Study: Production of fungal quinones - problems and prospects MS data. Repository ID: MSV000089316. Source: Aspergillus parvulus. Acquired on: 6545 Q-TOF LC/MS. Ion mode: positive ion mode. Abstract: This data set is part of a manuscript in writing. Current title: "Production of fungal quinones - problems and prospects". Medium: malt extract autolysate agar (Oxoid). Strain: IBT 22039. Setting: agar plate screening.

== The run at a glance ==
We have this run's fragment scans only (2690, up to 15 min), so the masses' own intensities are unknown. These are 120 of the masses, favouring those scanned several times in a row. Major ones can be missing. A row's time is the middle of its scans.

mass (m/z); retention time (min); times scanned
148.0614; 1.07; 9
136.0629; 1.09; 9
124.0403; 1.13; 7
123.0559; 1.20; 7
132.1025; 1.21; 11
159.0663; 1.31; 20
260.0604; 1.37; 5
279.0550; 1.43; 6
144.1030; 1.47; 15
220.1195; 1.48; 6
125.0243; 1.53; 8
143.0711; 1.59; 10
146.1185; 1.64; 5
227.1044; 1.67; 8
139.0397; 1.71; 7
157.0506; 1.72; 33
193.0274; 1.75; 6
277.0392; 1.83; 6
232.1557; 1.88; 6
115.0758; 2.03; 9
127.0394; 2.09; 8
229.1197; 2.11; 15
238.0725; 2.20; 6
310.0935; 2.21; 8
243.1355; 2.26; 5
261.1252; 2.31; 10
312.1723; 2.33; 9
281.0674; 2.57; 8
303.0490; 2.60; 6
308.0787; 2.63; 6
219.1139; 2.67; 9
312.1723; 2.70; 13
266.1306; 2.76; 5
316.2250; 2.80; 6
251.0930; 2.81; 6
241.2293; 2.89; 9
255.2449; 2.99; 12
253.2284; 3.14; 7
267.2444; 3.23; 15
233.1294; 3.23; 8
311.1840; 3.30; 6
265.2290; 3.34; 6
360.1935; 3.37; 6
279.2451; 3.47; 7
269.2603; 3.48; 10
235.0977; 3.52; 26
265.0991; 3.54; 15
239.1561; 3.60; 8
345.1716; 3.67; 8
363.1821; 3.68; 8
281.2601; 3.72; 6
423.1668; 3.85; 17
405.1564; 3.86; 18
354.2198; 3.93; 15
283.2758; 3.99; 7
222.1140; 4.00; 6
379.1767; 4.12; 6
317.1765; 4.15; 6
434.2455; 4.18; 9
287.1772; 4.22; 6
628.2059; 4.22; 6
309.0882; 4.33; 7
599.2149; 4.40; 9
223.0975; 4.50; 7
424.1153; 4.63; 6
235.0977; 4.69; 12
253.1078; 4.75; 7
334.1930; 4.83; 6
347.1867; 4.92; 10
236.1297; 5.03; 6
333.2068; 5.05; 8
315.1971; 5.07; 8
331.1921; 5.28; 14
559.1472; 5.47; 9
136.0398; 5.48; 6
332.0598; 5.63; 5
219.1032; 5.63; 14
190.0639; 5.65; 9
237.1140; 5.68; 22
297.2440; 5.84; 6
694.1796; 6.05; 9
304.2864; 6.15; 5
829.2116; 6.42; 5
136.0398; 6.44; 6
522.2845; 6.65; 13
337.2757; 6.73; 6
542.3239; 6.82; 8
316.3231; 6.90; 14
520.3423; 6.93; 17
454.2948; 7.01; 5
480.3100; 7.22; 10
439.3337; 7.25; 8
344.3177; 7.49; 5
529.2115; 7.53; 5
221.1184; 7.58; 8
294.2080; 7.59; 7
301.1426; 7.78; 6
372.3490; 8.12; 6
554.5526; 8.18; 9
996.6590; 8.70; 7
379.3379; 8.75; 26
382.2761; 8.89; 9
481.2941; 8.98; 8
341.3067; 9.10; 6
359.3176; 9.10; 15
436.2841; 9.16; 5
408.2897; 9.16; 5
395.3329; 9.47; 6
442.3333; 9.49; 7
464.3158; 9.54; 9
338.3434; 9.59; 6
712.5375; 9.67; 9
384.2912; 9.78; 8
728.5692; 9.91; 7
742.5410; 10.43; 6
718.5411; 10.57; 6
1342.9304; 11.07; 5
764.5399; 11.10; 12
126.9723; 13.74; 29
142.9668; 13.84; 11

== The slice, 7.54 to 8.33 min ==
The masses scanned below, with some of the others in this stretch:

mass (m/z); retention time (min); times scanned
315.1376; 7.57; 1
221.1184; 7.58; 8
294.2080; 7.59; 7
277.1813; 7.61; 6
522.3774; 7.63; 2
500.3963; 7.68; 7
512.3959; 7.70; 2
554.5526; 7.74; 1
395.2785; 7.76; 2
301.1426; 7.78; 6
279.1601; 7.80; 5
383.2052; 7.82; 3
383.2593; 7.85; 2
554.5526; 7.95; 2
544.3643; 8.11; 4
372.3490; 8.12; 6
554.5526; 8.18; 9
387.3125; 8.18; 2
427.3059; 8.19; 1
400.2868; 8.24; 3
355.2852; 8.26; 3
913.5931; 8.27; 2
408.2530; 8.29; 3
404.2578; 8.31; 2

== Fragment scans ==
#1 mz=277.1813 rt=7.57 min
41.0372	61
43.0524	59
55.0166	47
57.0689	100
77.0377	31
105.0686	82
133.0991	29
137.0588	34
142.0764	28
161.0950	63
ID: Best ion formula, uncertain: C17H25O3+. (p = 0.87).
Peak formulas, by exact mass:
  161.0950 C11H13O+
  142.0764 C11H10+•
  137.0588 C8H9O2+
  105.0686 C8H9+
  77.0377 C6H5+
  57.0689 C4H9+
  55.0166 C3H3O+
  41.0372 C3H5+

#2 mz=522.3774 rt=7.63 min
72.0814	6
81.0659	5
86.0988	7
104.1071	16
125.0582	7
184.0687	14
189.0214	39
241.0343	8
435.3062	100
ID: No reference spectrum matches. No formula scored well. By mass alone: 104.1071 C5H14NO+, 72.0814 C4H10N+.

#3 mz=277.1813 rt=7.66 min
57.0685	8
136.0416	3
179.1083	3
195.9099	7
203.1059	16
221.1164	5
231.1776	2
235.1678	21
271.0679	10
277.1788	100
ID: Best ion formula, uncertain: C17H25O3+. (p = 0.89).
Ranked candidates for C17H24O3 [M+H]+:
  3,5-Di-tert-butyl-4-hydroxycinnamic acid, (E)-, CC(C)(C)c1cc(C=CC(=O)O)cc(C(C)(C)C)c1O: 0.14
  (3,6-ditert-butyl-2-formylphenyl) acetate, CC(=O)Oc1c(C(C)(C)C)ccc(C(C)(C)C)c1C=O: 0.05
  C=C(C)Cc1c(O)cc(C(C)(C)C)c(OC(C)=O)c1C: 0.03
  something else: 0.78
Peak formulas, by exact mass:
  277.1788 C17H25O3+ precursor
  235.1678 C15H23O2+
  221.1164 C13H17O3+
  203.1059 C13H15O2+
  57.0685 C4H9+

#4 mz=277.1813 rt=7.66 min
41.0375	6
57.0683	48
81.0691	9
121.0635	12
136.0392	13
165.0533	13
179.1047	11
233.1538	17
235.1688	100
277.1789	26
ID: Ion C17H25O3+, likely [M+H]+ of C17H24O3; structure open. (p = 0.77).
Ranked candidates for C17H24O3 [M+H]+:
  (2,6-ditert-butyl-4-formylphenyl) acetate, CC(=O)Oc1c(C(C)(C)C)cc(C=O)cc1C(C)(C)C: 0.38
  (2,4-ditert-butyl-6-formylphenyl) acetate, CC(=O)Oc1c(C=O)cc(C(C)(C)C)cc1C(C)(C)C: 0.05
  (3,6-ditert-butyl-2-formylphenyl) acetate, CC(=O)Oc1c(C(C)(C)C)ccc(C(C)(C)C)c1C=O: 0.03
  CC(=O)OC=C1C=C(C(C)(C)C)C(=O)C(C(C)(C)C)=C1: 0.03
  something else: 0.51
Peak formulas, by exact mass:
  277.1789 C17H25O3+ precursor
  235.1688 C15H23O2+
  179.1047 C11H15O2+
  165.0533 C9H9O3+
  121.0635 C8H9O+
  81.0691 C6H9+
  41.0375 C3H5+

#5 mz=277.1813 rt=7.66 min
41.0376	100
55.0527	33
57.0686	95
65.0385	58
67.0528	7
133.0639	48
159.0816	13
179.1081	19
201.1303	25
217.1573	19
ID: Ion C17H25O3+, likely [M+H]+ of C17H24O3; structure open. (p = 0.95).
Peak formulas, by exact mass:
  217.1573 C15H21O+
  133.0639 C9H9O+
  67.0528 C5H7+
  65.0385 C5H5+
  57.0686 C4H9+
  41.0376 C3H5+

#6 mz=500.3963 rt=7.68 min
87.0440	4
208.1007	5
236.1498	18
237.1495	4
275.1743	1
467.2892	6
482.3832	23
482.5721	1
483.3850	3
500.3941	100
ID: Best ion formula, uncertain: C28H54NO6+. (p = 0.79).
Peak formulas, by exact mass:
  500.3941 C28H54NO6+ precursor
  482.3832 C28H52NO5+
  237.1495 C17H19N+•
  87.0440 C4H7O2+

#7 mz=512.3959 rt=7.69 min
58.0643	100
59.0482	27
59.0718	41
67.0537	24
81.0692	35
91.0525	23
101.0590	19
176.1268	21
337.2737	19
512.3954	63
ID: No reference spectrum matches. Tentative formulas, best first: C29H54NO6+, score 0.39. By mass alone: 81.0692 C6H9+, 67.0537 C5H7+, 59.0482 C3H7O+, 58.0643 C3H8N+.

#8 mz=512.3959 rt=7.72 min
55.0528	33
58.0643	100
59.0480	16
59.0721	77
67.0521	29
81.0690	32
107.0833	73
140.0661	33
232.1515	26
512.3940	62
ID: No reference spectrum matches. No formula scored well. By mass alone: 81.0690 C6H9+, 59.0480 C3H7O+, 58.0643 C3H8N+, 55.0528 C4H7+.

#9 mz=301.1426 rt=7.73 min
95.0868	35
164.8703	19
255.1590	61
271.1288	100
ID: Best ion formula, uncertain: C16H22NaO4+.

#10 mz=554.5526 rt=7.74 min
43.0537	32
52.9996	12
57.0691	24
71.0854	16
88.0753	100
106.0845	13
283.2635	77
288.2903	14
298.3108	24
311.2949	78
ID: The ion is C35H72NO3+.

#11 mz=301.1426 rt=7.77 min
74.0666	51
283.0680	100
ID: The ion is C16H22NaO4+. This scan alone may not settle the call.

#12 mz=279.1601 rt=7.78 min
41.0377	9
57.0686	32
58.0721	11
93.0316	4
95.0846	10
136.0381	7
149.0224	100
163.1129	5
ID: [M+H]+ of C16H22O4; probably Dibutyl phthalate, CCCCOC(=O)c1ccccc1C(=O)OCCCC or a near isomer. (p = 0.79). Class: Benzene and substituted derivatives.
Peak formulas, by exact mass:
  149.0224 C8H5O3+
  95.0846 C7H11+
  57.0686 C4H9+
  41.0377 C3H5+

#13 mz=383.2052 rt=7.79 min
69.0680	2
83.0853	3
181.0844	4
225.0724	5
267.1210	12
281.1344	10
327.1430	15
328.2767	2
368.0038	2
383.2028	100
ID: Best ion formula, uncertain: C18H32NaO7+. This scan alone may not settle the call.

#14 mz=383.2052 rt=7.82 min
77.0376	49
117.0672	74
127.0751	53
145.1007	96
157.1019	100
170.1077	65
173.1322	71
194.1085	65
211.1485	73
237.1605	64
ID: Best ion formula, uncertain: C24H31O2S+. (p = 0.58).
Ranked candidates for C24H30O2S [M+H]+:
  CC12CCC3C(CC=C4CC(O)CCC43C)C1CC(=Cc1cccs1)C2=O: 0.48
  something else: 0.52
Peak formulas, by exact mass:
  194.1085 C15H14+•
  173.1322 C13H17+
  170.1077 C13H14+•
  145.1007 C11H13+
  127.0751 C7H11O2+
  77.0376 C6H5+

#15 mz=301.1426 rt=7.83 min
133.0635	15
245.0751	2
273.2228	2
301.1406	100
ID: Elutes with scan 12, and the two masses fit one molecule, C16H22O4, as [M+H]+ there and [M+Na]+ here. The ion is then C16H22NaO4+.
Peak formulas, by exact mass:
  301.1406 C16H22NaO4+ precursor
  133.0635 C9H9O+

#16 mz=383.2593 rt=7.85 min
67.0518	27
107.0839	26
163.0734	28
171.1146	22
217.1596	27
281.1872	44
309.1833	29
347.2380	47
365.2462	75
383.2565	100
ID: The ion is C25H35O3+. (p = 1.00).
Ranked candidates:
  Ophiobolin A, CC(C)=CC1CC(C)C2(CCC3(C)CC4C(C(=O)CC4(C)O)C(C=O)=CCC32)O1 as [M+H-H2O]+: 0.16
  Anhydroophiobolin A, CC(C)=CC1CC(C)C2(CCC3(C)CC4C(C)=CC(=O)C4C(C=O)=CCC32)O1 as [M+H]+: 0.03
  something else: 0.81
Peak formulas, by exact mass:
  383.2565 C25H35O3+ precursor
  365.2462 C25H33O2+
  309.1833 C21H25O2+
  281.1872 C20H25O+
  171.1146 C13H15+
  163.0734 C10H11O2+
  107.0839 C8H11+

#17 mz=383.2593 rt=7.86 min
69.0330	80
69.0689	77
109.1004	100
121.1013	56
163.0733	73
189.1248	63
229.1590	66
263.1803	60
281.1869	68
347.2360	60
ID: The ion is C25H35O3+. This scan alone may not settle the call. (p = 0.98).
Ranked candidates:
  Ophiobolin A, CC(C)=CC1CC(C)C2(CCC3(C)CC4C(C(=O)CC4(C)O)C(C=O)=CCC32)O1 as [M+H-H2O]+: 0.15
  Anhydroophiobolin A, CC(C)=CC1CC(C)C2(CCC3(C)CC4C(C)=CC(=O)C4C(C=O)=CCC32)O1 as [M+H]+: 0.03
  something else: 0.82
Peak formulas, by exact mass:
  347.2360 C25H31O+
  281.1869 C20H25O+
  163.0733 C10H11O2+
  121.1013 C9H13+
  109.1004 C8H13+
  69.0689 C5H9+
  69.0330 C4H5O+

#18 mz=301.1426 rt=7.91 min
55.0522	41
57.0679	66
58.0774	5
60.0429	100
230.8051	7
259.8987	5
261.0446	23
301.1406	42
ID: Appears at about the same time as scan 12, and the two masses fit one molecule, C16H22O4, as [M+H]+ there and [M+Na]+ here. That would make the ion C16H22NaO4+.

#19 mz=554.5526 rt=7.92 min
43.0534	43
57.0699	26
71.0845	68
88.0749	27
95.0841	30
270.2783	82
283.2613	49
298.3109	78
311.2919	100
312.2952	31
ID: The ion is C35H72NO3+. This scan alone may not settle the call. (p = 0.97).
Peak formulas, by exact mass:
  311.2919 C20H39O2+
  283.2613 C18H35O2+
  270.2783 C17H36NO+
  95.0841 C7H11+
  71.0845 C5H11+
  57.0699 C4H9+
  43.0534 C3H7+

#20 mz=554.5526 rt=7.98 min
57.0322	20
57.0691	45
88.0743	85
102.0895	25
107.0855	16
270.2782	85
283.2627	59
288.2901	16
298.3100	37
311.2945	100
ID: The ion is C35H72NO3+. (p = 0.99).
Peak formulas, by exact mass:
  311.2945 C20H39O2+
  298.3100 C19H40NO+
  283.2627 C18H35O2+
  270.2782 C17H36NO+
  107.0855 C8H11+
  57.0691 C4H9+
  57.0322 C3H5O+

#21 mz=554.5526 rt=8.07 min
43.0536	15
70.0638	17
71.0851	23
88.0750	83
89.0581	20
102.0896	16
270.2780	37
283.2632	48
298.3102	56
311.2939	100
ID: The ion is C35H72NO3+. (p = 0.99).
Peak formulas, by exact mass:
  311.2939 C20H39O2+
  298.3102 C19H40NO+
  270.2780 C17H36NO+
  71.0851 C5H11+
  43.0536 C3H7+

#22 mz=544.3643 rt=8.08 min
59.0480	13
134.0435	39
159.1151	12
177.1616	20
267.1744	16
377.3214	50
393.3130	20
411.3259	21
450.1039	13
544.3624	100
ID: Best ion formula, uncertain: C32H50NO6+. This scan alone may not settle the call. (p = 0.63).
Peak formulas, by exact mass:
  544.3624 C32H50NO6+ precursor
  393.3130 C28H41O+
  267.1744 C19H23O+
  177.1616 C13H21+
  159.1151 C12H15+
  134.0435 C4H8NO4+
  59.0480 C3H7O+

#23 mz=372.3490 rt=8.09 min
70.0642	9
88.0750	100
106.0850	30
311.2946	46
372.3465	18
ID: Ion C22H46NO3+, likely [M+H]+ of C22H45NO3; structure open. (p = 0.99). Class: Fatty Acyls.
Ranked candidates for C22H45NO3 [M+H]+:
  N,N-bis(2-hydroxyethyl)octadecanamide, CCCCCCCCCCCCCCCCCC(=O)N(CCO)CCO: 0.28
  2-(2-hydroxyethylamino)ethyl octadecanoate, CCCCCCCCCCCCCCCCCC(=O)OCCNCCO: 0.24
  something else: 0.48
Peak formulas, by exact mass:
  372.3465 C22H46NO3+ precursor
  106.0850 C4H12NO2+
  88.0750 C4H10NO+
  70.0642 C4H8N+

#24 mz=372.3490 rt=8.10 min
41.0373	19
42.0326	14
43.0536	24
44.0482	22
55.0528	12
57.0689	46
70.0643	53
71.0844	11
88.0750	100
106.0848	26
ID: Ion C22H46NO3+, likely [M+H]+ of C22H45NO3; structure open. (p = 1.00). Class: Fatty Acyls.
Ranked candidates for C22H45NO3 [M+H]+:
  N,N-bis(2-hydroxyethyl)octadecanamide, CCCCCCCCCCCCCCCCCC(=O)N(CCO)CCO: 0.24
  something else: 0.76
Peak formulas, by exact mass:
  106.0848 C4H12NO2+
  88.0750 C4H10NO+
  71.0844 C5H11+
  70.0643 C4H8N+
  57.0689 C4H9+
  55.0528 C4H7+
  44.0482 C2H6N+
  43.0536 C3H7+
  42.0326 C2H4N+
  41.0373 C3H5+

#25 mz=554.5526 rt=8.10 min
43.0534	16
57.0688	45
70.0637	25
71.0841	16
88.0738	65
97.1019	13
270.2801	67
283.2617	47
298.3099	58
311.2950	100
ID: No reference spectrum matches. No formula scored well. By mass alone: 71.0841 C5H11+, 70.0637 C4H8N+, 57.0688 C4H9+, 43.0534 C3H7+.

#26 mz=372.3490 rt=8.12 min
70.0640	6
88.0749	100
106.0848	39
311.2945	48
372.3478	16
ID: Ion C22H46NO3+, likely [M+H]+ of C22H45NO3; structure open. (p = 1.00). Class: Fatty Acyls.
Ranked candidates for C22H45NO3 [M+H]+:
  2-(2-hydroxyethylamino)ethyl octadecanoate, CCCCCCCCCCCCCCCCCC(=O)OCCNCCO: 0.19
  N,N-bis(2-hydroxyethyl)octadecanamide, CCCCCCCCCCCCCCCCCC(=O)N(CCO)CCO: 0.16
  something else: 0.65
Peak formulas, by exact mass:
  372.3478 C22H46NO3+ precursor
  106.0848 C4H12NO2+
  88.0749 C4H10NO+
  70.0640 C4H8N+

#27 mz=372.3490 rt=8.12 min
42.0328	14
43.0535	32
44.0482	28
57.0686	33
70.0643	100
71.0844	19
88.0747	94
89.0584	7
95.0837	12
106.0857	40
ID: Ion C22H46NO3+, likely [M+H]+ of C22H45NO3; structure open. (p = 0.99). Class: Fatty Acyls.
Ranked candidates for C22H45NO3 [M+H]+:
  N,N-bis(2-hydroxyethyl)octadecanamide, CCCCCCCCCCCCCCCCCC(=O)N(CCO)CCO: 0.24
  something else: 0.76
Peak formulas, by exact mass:
  106.0857 C4H12NO2+
  88.0747 C4H10NO+
  71.0844 C5H11+
  70.0643 C4H8N+
  57.0686 C4H9+
  44.0482 C2H6N+
  43.0535 C3H7+
  42.0328 C2H4N+

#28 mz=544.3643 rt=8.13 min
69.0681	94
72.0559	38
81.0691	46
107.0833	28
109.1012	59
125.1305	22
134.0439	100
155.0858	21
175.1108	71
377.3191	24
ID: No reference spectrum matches. No formula scored well. By mass alone: 109.1012 C8H13+, 81.0691 C6H9+.

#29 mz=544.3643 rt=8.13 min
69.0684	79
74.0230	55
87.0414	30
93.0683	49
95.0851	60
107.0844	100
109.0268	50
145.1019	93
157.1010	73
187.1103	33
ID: Best ion formula, uncertain: C32H50NO6+. This scan alone may not settle the call. (p = 0.74).
Peak formulas, by exact mass:
  187.1103 C13H15O+
  157.1010 C12H13+
  109.0268 C6H5O2+
  107.0844 C8H11+
  95.0851 C7H11+
  93.0683 C7H9+
  74.0230 C2H4NO2+
  69.0684 C5H9+

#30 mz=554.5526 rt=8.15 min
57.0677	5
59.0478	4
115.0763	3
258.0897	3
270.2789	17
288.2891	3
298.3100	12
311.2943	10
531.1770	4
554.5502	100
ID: The ion is C35H72NO3+. This scan alone may not settle the call. (p = 0.97).
Peak formulas, by exact mass:
  554.5502 C35H72NO3+ precursor
  311.2943 C20H39O2+
  298.3100 C19H40NO+
  288.2891 C17H38NO2+
  270.2789 C17H36NO+
  59.0478 C3H7O+

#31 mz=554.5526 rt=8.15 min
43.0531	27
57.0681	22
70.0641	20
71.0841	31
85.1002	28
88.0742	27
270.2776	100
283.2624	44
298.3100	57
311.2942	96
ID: The ion is C35H72NO3+. (p = 0.99).
Peak formulas, by exact mass:
  311.2942 C20H39O2+
  298.3100 C19H40NO+
  283.2624 C18H35O2+
  270.2776 C17H36NO+
  85.1002 C6H13+
  71.0841 C5H11+
  43.0531 C3H7+

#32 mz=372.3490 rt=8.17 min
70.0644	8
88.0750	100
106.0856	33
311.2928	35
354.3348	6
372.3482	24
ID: Ion C22H46NO3+, likely [M+H]+ of C22H45NO3; structure open. (p = 0.99). Class: Fatty Acyls.
Ranked candidates for C22H45NO3 [M+H]+:
  2-(2-hydroxyethylamino)ethyl octadecanoate, CCCCCCCCCCCCCCCCCC(=O)OCCNCCO: 0.19
  N,N-bis(2-hydroxyethyl)octadecanamide, CCCCCCCCCCCCCCCCCC(=O)N(CCO)CCO: 0.16
  something else: 0.65
Peak formulas, by exact mass:
  372.3482 C22H46NO3+ precursor
  354.3348 C22H44NO2+
  311.2928 C20H39O2+
  106.0856 C4H12NO2+
  88.0750 C4H10NO+
  70.0644 C4H8N+

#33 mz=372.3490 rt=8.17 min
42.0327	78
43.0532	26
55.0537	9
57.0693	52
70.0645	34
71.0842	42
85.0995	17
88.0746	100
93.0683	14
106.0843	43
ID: Ion C22H46NO3+, likely [M+H]+ of C22H45NO3; structure open. (p = 0.98).
Ranked candidates for C22H45NO3 [M+H]+:
  N,N-bis(2-hydroxyethyl)octadecanamide, CCCCCCCCCCCCCCCCCC(=O)N(CCO)CCO: 0.24
  something else: 0.76
Peak formulas, by exact mass:
  93.0683 C7H9+
  88.0746 C4H10NO+
  71.0842 C5H11+
  70.0645 C4H8N+
  57.0693 C4H9+
  55.0537 C4H7+
  43.0532 C3H7+
  42.0327 C2H4N+

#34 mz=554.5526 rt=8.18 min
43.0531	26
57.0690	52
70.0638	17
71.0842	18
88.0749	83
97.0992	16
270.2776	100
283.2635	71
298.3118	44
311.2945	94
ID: The ion is C35H72NO3+. (p = 0.99).
Peak formulas, by exact mass:
  270.2776 C17H36NO+
  71.0842 C5H11+
  57.0690 C4H9+
  43.0531 C3H7+

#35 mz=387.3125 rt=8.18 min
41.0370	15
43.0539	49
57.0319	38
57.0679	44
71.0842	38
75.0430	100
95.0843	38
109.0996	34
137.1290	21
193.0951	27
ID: Tentatively the lipid MG 19:1;O (C22H42O5, [M+H]+). This scan alone may not settle the call. (p = 0.71).
Peak formulas, by exact mass:
  109.0996 C8H13+
  95.0843 C7H11+
  75.0430 C3H7O2+
  71.0842 C5H11+
  43.0539 C3H7+

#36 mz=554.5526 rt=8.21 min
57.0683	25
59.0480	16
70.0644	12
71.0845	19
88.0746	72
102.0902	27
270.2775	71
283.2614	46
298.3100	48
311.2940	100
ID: The ion is C35H72NO3+. (p = 0.99).
Peak formulas, by exact mass:
  311.2940 C20H39O2+
  298.3100 C19H40NO+
  283.2614 C18H35O2+
  270.2775 C17H36NO+
  71.0845 C5H11+
  59.0480 C3H7O+

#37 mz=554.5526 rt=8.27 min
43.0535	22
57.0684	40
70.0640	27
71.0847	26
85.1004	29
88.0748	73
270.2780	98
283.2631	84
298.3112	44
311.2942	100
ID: The ion is C35H72NO3+. (p = 0.99).
Peak formulas, by exact mass:
  311.2942 C20H39O2+
  283.2631 C18H35O2+
  270.2780 C17H36NO+
  85.1004 C6H13+
  71.0847 C5H11+
  43.0535 C3H7+

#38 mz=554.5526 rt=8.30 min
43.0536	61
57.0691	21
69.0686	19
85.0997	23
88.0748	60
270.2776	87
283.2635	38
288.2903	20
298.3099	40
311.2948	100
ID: The ion is C35H72NO3+. (p = 0.99).
Peak formulas, by exact mass:
  298.3099 C19H40NO+
  270.2776 C17H36NO+
  85.0997 C6H13+
  69.0686 C5H9+
  57.0691 C4H9+
  43.0536 C3H7+

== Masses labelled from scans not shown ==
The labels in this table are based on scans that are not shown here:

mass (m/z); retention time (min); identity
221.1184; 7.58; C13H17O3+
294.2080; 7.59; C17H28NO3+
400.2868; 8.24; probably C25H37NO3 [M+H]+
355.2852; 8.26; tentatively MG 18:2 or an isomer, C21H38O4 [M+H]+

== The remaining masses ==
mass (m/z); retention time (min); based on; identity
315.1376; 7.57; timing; probably [M+K]+ of the molecule that gives 277.1813 (C17H24O3)
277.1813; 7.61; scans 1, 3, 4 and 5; probably C17H24O3 [M+H]+
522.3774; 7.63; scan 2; unlabelled
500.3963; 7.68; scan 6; tentatively C28H54NO6+
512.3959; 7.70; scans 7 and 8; unlabelled
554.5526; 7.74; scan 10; probably C35H72NO3+
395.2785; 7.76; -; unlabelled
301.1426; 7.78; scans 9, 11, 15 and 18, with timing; probably [M+Na]+ of the molecule that gives 279.1601 (likely Dibutyl phthalate or an isomer), usually a lab contaminant
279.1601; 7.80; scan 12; likely Dibutyl phthalate or an isomer, C16H22O4 [M+H]+, usually a lab contaminant
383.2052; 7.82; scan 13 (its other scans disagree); tentatively C18H32NaO7+
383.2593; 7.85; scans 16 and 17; C25H35O3+
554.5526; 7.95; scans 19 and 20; probably C35H72NO3+
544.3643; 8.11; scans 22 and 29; tentatively C32H50NO6+
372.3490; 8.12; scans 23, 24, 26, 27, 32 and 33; probably C22H45NO3 [M+H]+
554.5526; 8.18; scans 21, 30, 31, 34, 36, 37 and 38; C35H72NO3+
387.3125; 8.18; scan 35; tentatively MG 19:1;O, C22H42O5 [M+H]+
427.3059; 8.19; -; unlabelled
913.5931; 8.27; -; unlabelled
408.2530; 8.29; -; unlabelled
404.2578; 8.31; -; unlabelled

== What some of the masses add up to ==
- At 7.61 min, 2 masses probably come from one molecule, C17H24O3: 277.1813 [M+H]+ and 315.1376 [M+K]+.
- At 7.80 min, 2 masses probably come from one molecule, likely Dibutyl phthalate or an isomer (C16H22O4), usually a lab contaminant: 279.1601 [M+H]+ and 301.1426 [M+Na]+.